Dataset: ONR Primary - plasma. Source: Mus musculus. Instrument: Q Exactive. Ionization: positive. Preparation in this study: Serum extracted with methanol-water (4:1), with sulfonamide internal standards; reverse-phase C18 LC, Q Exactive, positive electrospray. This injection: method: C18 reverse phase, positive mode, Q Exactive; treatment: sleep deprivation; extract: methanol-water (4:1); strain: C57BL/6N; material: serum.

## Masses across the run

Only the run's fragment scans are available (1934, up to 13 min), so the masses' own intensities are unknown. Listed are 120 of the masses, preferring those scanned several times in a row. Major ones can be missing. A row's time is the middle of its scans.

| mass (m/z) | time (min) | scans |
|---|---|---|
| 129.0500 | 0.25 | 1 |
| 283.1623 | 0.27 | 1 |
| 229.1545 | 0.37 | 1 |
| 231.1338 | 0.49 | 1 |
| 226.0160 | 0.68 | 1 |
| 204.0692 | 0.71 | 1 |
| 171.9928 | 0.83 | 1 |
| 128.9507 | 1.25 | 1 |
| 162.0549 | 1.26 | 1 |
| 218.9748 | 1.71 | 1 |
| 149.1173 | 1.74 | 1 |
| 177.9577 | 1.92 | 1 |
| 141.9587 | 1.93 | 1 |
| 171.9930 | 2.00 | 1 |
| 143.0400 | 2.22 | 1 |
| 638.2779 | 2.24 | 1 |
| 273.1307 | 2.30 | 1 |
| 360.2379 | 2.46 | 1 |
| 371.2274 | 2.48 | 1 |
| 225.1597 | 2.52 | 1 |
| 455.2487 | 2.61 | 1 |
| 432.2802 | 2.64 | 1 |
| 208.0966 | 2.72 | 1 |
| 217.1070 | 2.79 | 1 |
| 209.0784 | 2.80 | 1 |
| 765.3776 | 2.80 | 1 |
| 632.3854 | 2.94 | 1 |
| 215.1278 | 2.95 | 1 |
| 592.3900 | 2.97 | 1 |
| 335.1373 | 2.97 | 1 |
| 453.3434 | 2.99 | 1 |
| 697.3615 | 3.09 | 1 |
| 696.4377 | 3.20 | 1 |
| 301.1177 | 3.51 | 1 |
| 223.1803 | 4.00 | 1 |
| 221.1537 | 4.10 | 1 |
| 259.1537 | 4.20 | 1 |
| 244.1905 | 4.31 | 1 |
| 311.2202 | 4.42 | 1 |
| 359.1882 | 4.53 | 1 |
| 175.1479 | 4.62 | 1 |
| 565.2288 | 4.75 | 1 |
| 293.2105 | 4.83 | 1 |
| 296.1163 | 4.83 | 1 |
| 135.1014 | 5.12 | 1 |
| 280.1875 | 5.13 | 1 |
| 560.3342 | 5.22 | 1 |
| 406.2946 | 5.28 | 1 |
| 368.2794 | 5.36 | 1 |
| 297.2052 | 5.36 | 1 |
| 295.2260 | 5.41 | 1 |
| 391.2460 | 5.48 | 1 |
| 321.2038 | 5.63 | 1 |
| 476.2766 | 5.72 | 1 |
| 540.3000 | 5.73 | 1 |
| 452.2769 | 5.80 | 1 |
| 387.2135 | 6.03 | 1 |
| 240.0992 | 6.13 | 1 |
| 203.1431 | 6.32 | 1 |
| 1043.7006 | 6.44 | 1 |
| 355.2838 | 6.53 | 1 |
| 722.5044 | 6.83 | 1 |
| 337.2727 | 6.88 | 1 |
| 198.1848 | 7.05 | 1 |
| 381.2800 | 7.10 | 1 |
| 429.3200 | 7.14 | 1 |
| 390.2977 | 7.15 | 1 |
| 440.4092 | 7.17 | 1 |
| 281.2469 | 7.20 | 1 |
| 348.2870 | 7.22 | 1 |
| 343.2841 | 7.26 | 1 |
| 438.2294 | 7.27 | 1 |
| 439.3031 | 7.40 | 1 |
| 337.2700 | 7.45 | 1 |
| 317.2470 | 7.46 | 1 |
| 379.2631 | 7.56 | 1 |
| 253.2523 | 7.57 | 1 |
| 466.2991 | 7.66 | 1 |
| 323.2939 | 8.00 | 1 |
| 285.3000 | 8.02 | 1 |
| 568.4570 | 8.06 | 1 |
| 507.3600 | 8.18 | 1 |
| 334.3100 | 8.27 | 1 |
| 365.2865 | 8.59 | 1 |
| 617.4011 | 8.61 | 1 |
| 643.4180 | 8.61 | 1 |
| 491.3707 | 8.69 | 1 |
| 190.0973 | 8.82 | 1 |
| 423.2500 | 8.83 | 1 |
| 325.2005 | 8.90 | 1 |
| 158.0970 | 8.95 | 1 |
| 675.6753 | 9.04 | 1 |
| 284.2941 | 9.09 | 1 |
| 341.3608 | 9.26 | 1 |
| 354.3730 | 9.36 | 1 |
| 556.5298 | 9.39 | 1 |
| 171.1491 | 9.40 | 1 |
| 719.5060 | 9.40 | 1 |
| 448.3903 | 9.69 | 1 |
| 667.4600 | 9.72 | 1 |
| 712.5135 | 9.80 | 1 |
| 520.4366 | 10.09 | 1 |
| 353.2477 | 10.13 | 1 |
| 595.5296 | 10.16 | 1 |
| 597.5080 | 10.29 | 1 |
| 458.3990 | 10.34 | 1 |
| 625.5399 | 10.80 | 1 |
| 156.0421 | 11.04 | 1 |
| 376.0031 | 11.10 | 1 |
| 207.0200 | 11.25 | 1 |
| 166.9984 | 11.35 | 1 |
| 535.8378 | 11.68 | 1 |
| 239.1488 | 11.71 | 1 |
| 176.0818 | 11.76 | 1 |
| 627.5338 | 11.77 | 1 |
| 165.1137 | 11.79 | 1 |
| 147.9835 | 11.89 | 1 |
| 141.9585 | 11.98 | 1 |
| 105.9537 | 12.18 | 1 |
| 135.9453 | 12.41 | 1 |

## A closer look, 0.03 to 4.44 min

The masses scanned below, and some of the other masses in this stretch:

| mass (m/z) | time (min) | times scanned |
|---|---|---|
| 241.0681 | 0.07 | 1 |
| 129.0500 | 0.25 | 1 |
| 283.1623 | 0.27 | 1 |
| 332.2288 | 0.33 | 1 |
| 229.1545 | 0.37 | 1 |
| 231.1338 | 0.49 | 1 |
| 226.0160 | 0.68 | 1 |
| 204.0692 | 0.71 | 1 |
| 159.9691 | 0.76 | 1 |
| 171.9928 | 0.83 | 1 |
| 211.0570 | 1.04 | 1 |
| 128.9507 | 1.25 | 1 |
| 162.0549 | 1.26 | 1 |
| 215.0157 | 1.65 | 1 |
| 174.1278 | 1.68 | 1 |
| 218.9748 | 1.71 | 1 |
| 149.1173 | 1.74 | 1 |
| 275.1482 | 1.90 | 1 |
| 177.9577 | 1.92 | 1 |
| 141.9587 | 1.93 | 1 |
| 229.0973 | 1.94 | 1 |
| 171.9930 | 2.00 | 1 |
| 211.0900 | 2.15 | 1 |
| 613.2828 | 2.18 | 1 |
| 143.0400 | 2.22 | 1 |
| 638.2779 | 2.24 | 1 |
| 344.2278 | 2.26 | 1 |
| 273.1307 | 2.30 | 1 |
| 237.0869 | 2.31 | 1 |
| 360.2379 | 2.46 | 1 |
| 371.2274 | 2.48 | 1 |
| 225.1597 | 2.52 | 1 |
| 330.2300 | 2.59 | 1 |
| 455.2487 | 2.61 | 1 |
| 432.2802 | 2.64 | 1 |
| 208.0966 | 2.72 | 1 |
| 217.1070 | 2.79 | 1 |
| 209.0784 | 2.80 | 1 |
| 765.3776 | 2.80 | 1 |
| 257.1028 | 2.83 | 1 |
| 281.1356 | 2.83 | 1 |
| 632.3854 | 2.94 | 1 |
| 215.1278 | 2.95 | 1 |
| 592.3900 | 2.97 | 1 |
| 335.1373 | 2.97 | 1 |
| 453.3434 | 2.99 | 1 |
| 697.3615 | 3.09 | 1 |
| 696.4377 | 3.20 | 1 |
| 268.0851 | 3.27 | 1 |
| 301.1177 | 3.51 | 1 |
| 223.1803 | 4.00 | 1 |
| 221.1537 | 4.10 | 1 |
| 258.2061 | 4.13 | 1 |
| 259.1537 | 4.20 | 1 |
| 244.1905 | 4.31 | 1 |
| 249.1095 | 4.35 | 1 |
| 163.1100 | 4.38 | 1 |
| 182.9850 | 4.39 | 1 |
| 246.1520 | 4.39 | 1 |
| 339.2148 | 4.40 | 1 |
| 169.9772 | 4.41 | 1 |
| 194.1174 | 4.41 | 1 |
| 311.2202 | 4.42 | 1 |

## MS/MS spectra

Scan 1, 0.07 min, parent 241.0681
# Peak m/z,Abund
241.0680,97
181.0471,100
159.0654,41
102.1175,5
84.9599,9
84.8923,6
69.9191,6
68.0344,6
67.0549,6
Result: triacetin, CC(=O)OCC(COC(C)=O)OC(C)=O or a close isomer (C9H14O6, [M+Na]+).
Possible structures for C9H14O6 [M+Na]+ (probability):
triacetin, CC(=O)OCC(COC(C)=O)OC(C)=O (39%)
something else (61%)
Assigned peaks:
241.0680 = precursor
181.0471 = C7H10NaO4+ (C2H4O2 lost)
159.0654 = C7H11O4+ (C2H3NaO2 lost)
67.0549 = C5H7+

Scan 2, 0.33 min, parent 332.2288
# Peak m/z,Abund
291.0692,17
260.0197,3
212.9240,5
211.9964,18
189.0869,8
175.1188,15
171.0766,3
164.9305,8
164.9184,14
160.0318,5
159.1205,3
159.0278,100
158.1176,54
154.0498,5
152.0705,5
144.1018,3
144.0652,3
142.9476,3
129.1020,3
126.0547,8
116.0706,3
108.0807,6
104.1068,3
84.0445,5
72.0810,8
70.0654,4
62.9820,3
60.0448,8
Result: Fragments with one fitting formula: 152.0705 C8H10NO2+, 126.0547 C6H8NO2+, 108.0807 C7H10N+, 72.0810 C4H10N+, 60.0448 C2H6NO+.

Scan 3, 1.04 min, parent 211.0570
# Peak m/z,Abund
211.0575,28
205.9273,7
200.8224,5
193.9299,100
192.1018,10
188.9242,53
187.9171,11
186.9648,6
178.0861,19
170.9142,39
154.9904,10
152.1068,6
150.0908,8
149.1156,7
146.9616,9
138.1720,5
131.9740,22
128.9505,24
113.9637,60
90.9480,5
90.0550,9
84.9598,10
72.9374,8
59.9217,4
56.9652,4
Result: No confident match or formula.

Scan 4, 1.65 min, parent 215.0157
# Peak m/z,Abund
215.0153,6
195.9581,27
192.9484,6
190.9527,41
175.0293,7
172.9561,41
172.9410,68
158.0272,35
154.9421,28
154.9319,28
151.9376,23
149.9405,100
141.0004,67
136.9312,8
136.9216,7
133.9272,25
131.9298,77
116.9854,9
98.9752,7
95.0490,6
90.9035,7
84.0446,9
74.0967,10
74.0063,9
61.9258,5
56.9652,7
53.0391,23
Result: Reads as inorganic or metal-containing ion.

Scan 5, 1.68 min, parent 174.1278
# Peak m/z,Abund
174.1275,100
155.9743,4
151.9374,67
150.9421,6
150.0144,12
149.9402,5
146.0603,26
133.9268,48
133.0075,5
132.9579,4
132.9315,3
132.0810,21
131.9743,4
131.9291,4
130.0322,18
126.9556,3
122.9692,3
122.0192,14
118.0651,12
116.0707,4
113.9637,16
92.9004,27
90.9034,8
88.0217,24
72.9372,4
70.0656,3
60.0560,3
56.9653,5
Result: Ion formula probably C12H16N+. The call may need more than this one scan. Some main peaks are unassigned, so the spectrum may be mixed.

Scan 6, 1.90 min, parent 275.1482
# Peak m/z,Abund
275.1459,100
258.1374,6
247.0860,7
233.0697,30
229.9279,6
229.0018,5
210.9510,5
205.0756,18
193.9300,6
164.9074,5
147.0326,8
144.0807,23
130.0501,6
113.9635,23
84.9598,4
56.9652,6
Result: Fragments with one fitting formula: 144.0807 C10H10N+.

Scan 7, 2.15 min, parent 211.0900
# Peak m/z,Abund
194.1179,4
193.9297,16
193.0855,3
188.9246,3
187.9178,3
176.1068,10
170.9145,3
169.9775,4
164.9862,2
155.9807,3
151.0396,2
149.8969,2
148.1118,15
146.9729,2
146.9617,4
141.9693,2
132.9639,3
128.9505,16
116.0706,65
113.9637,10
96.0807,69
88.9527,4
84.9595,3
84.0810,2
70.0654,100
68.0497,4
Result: Fragments with one fitting formula: 148.1118 C10H14N+, 96.0807 C6H10N+, 70.0654 C4H8N+. Commonly read as 70.0654 (proline immonium), though other structures fit.

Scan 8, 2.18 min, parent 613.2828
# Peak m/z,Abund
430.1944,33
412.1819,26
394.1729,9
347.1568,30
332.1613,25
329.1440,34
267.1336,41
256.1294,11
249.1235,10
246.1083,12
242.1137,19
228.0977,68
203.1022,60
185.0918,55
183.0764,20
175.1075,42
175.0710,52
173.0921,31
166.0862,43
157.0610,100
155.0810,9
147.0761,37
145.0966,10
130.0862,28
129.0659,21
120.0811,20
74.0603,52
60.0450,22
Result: C26H41N6O11+; most likely C26H40N6O11 as [M+H]+. No structure assigned.
Possible structures for C26H40N6O11 [M+H]+ (probability):
CC(NC(=O)C(CO)NC(=O)C(N)CO)C(=O)NC(C(=O)NC(C(=O)NC(Cc1ccccc1)C(=O)O)C(C)O)C(C)O (in silico) (20%)
something else (80%)
Assigned peaks:
394.1729 = C17H24N5O6+
347.1568 = C13H23N4O7+
332.1613 = C17H22N3O4+
329.1440 = C12H25O10+
267.1336 = C13H19N2O4+
256.1294 = C11H18N3O4+
249.1235 = C13H17N2O3+
246.1083 = C9H16N3O5+
242.1137 = C10H16N3O4+
228.0977 = C9H14N3O4+
203.1022 = C8H15N2O4+
185.0918 = C8H13N2O3+
183.0764 = C8H11N2O3+
175.1075 = C7H15N2O3+
175.0710 = C6H11N2O4+
173.0921 = C7H13N2O3+
166.0862 = C9H12NO2+
157.0610 = C6H9N2O3+
155.0810 = C7H11N2O2+
147.0761 = C5H11N2O3+
145.0966 = C6H13N2O2+
130.0862 = C6H12NO2+
129.0659 = C5H9N2O2+
120.0811 = C8H10N+
74.0603 = C3H8NO+
60.0450 = C2H6NO+

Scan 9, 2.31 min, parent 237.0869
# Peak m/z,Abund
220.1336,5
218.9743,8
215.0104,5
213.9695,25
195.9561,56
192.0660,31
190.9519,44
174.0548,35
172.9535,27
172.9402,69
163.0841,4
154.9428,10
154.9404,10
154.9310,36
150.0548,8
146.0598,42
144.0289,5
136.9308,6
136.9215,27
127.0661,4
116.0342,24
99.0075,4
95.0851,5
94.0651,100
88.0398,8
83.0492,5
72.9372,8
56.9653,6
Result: C11H13N2O4+; most likely C11H12N2O4 as [M+H]+. No structure assigned. Some main peaks are unassigned, so the spectrum may be mixed.

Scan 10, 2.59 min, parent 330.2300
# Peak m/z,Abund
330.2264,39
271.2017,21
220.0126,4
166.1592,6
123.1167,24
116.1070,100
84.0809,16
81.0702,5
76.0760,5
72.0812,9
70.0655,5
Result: Candidate ion formulas, none certain: C16H33N3O2P+, score 0.71. The first would be C16H32N3O2P as [M+H]+. Fragments with one fitting formula: 166.1592 C11H20N+, 123.1167 C9H15+, 116.1070 C6H14NO+, 84.0809 C5H10N+, 76.0760 C3H10NO+, 72.0812 C4H10N+. Commonly read as 84.0809 (lysine or pipecolate immonium), though other structures fit.

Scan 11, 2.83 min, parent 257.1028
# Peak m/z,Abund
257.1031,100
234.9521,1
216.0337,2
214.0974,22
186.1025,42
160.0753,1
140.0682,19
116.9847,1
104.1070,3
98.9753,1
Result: Likely Lumiflavin, Cc1cc2nc3c(O)nc(=O)nc-3n(C)c2cc1C (C13H12N4O2, [M+H]+). Class: Pteridines and derivatives.
Possible structures for C13H12N4O2 [M+H]+ (probability):
Lumiflavin, Cc1cc2nc3c(O)nc(=O)nc-3n(C)c2cc1C (81%)
something else (19%)
Assigned peaks:
257.1031 = precursor
214.0974 = C12H12N3O+ (HNCO lost)
186.1025 = C11H12N3+ (C2HNO2 lost)
140.0682 = C5H8N4O+•

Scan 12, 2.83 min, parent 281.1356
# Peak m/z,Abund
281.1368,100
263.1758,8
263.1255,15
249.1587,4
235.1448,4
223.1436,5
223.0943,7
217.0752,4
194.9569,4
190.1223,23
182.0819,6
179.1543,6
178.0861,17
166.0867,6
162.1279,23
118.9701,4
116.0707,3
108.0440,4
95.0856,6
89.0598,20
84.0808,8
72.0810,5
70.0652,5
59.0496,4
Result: Mass differences fit H2O to 263.1255. Fragments with one fitting formula: 162.1279 C11H16N+, 116.0707 C5H10NO2+, 108.0440 C6H6NO+, 95.0856 C7H11+, 89.0598 C4H9O2+, 84.0808 C5H10N+, 72.0810 C4H10N+, 70.0652 C4H8N+, 59.0496 C3H7O+. Commonly read as 89.0598 (polyethylene glycol unit), 84.0808 (lysine or pipecolate immonium), 70.0652 (proline immonium), though other structures fit.

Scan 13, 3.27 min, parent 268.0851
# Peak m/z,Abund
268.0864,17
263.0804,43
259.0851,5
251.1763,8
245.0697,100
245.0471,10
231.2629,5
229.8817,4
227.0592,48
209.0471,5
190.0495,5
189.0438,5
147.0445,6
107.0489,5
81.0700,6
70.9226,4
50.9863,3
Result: Fragments with one fitting formula: 107.0489 C7H7O+, 81.0700 C6H9+.

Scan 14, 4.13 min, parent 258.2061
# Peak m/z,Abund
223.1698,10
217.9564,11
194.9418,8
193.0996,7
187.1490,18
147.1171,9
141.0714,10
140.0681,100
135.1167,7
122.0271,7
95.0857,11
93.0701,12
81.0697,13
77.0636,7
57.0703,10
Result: Ion formula probably C14H28NO3+. Some main peaks are unassigned, so the spectrum may be mixed.

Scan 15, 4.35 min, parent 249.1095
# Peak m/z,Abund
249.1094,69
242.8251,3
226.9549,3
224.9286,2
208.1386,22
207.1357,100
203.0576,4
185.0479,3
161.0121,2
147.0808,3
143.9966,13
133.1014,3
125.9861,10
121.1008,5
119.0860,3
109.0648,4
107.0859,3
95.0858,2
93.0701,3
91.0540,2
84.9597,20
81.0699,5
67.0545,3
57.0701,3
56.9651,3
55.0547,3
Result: Ion formula probably C12H18NaO4+. The call may need more than this one scan. Some main peaks are unassigned, so the spectrum may be mixed.

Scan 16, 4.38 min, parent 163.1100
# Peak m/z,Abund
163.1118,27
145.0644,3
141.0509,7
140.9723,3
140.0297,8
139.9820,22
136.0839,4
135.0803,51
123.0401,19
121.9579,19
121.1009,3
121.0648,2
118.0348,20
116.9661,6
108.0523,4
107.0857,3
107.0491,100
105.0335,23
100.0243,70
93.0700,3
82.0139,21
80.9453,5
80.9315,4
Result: Fragments with one fitting formula: 135.0803 C9H11O+, 107.0491 C7H7O+.

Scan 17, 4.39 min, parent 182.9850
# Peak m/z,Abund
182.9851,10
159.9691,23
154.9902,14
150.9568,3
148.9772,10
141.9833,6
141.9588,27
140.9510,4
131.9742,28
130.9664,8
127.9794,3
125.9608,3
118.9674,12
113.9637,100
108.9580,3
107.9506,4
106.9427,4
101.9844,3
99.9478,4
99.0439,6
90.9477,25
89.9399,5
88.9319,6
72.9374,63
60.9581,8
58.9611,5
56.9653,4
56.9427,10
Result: Reads as inorganic or metal-containing ion.

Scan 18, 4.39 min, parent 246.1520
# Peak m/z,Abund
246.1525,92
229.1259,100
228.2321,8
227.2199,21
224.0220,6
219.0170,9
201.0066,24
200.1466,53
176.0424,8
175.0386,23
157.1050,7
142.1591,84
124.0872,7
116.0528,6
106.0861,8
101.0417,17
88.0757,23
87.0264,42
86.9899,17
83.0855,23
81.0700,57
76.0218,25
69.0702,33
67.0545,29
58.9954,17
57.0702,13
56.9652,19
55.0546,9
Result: Tentatively 2-octyl-1,3-thiazolidine-4-carboxylic acid, CCCCCCCCC1NC(C(=O)O)CS1 (C12H23NO2S, [M+H]+). Class: Carboxylic acids and derivatives.
Possible structures for C12H23NO2S [M+H]+ (probability):
2-octyl-1,3-thiazolidine-4-carboxylic acid, CCCCCCCCC1NC(C(=O)O)CS1 (68%)
something else (32%)
Assigned peaks:
246.1525 = precursor
229.1259 = C12H21O2S+ (NH3 lost)
200.1466 = C11H22NS+ (CH2O2 lost)
157.1050 = C9H17S+ (C3H7NO2 lost)
142.1591 = C9H20N+
116.0528 = C5H10NS+
106.0861 = C4H12NO2+
101.0417 = C5H9S+
88.0757 = C4H10NO+
87.0264 = C4H7S+
86.9899 = C3H3OS+
83.0855 = C6H11+
81.0700 = C6H9+
76.0218 = C2H6NS+
69.0702 = C5H9+
67.0545 = C5H7+
58.9954 = C2H3S+
57.0702 = C4H9+
55.0546 = C4H7+

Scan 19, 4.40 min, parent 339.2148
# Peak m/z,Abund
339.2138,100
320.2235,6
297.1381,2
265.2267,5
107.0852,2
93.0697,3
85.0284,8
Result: Fragments with one fitting formula: 107.0852 C8H11+, 93.0697 C7H9+, 85.0284 C4H5O2+.

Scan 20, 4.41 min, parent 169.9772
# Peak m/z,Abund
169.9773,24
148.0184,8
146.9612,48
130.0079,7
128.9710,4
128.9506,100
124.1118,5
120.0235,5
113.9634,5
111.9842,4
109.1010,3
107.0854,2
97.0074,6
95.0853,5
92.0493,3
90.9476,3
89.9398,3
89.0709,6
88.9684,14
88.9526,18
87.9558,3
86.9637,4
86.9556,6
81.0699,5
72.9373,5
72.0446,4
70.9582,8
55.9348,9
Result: Reads as inorganic or metal-containing ion.

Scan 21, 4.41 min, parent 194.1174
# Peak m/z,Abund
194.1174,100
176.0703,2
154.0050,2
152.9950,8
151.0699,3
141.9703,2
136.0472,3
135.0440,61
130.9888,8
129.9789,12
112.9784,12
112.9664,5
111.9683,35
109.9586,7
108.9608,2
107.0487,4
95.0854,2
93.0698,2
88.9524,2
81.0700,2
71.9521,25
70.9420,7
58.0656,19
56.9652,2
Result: C11H16NO2+; most likely C11H16NO2 as [M]+. No structure assigned.

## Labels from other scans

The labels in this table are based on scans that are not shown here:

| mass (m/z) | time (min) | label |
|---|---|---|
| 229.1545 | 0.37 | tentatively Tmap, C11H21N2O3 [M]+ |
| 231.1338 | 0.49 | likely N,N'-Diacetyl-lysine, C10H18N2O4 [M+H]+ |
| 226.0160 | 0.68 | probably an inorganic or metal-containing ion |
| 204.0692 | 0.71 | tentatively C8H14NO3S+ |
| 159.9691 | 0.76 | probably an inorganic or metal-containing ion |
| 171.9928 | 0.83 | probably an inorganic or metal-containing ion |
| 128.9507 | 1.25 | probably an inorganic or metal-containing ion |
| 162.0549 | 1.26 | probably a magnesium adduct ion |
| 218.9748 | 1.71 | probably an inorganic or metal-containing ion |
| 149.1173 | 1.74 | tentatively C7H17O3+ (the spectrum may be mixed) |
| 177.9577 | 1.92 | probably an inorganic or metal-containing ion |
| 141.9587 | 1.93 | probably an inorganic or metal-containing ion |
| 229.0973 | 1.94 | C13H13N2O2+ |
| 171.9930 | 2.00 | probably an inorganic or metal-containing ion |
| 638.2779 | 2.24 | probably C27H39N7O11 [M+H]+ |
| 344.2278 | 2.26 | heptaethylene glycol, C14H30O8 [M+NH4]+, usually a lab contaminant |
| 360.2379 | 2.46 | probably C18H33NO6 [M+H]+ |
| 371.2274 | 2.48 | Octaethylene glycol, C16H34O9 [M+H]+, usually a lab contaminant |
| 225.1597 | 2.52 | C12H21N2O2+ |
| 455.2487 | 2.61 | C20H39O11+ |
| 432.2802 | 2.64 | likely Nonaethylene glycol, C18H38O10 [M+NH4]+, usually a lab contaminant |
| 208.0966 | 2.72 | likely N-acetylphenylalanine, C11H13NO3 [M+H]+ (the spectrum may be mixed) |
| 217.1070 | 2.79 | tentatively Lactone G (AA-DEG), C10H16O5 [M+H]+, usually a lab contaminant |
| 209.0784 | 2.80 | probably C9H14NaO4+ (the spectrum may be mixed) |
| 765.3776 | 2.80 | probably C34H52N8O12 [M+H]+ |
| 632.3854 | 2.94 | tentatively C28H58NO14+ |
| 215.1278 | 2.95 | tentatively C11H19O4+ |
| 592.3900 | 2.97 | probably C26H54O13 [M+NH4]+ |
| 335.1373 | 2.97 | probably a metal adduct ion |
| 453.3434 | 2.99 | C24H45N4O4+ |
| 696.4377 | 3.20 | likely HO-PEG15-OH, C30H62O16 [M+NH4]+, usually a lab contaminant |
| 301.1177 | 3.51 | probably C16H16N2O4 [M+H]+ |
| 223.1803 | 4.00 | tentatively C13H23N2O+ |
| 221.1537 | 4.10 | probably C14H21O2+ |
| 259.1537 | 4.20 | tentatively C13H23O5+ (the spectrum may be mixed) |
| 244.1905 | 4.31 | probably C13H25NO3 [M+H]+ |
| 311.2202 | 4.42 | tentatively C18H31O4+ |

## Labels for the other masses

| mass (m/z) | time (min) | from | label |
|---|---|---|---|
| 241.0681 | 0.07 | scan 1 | triacetin or an isomer, C9H14O6 [M+Na]+ |
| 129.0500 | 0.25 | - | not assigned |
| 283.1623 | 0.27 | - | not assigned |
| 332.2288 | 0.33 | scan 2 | not assigned |
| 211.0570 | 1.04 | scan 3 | not assigned |
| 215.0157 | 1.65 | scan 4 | probably an inorganic or metal-containing ion |
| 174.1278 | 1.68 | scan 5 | tentatively C12H16N+ (the spectrum may be mixed) |
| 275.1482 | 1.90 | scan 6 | not assigned |
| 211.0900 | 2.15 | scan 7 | not assigned |
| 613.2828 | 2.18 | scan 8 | probably C26H40N6O11 [M+H]+ |
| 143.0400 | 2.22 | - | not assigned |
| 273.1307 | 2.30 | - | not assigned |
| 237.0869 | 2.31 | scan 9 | probably C11H12N2O4 [M+H]+ (the spectrum may be mixed) |
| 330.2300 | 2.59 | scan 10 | not assigned |
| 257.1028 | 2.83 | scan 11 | likely Lumiflavin, C13H12N4O2 [M+H]+ |
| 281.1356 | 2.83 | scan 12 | not assigned |
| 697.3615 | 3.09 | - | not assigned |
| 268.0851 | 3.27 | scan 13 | not assigned |
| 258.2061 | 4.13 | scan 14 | tentatively C14H28NO3+ (the spectrum may be mixed) |
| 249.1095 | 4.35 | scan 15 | tentatively C12H18NaO4+ (the spectrum may be mixed) |
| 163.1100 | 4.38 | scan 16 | not assigned |
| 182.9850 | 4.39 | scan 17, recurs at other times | probably an inorganic or metal-containing ion (perhaps background, or a peak's tail) |
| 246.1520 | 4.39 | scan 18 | tentatively 2-octyl-1,3-thiazolidine-4-carboxylic acid, C12H23NO2S [M+H]+ |
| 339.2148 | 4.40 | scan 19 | not assigned |
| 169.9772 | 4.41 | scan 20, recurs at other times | probably an inorganic or metal-containing ion (perhaps background, or a peak's tail) |
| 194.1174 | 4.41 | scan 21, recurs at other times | probably C11H16NO2 [M]+ (perhaps background, or a peak's tail) |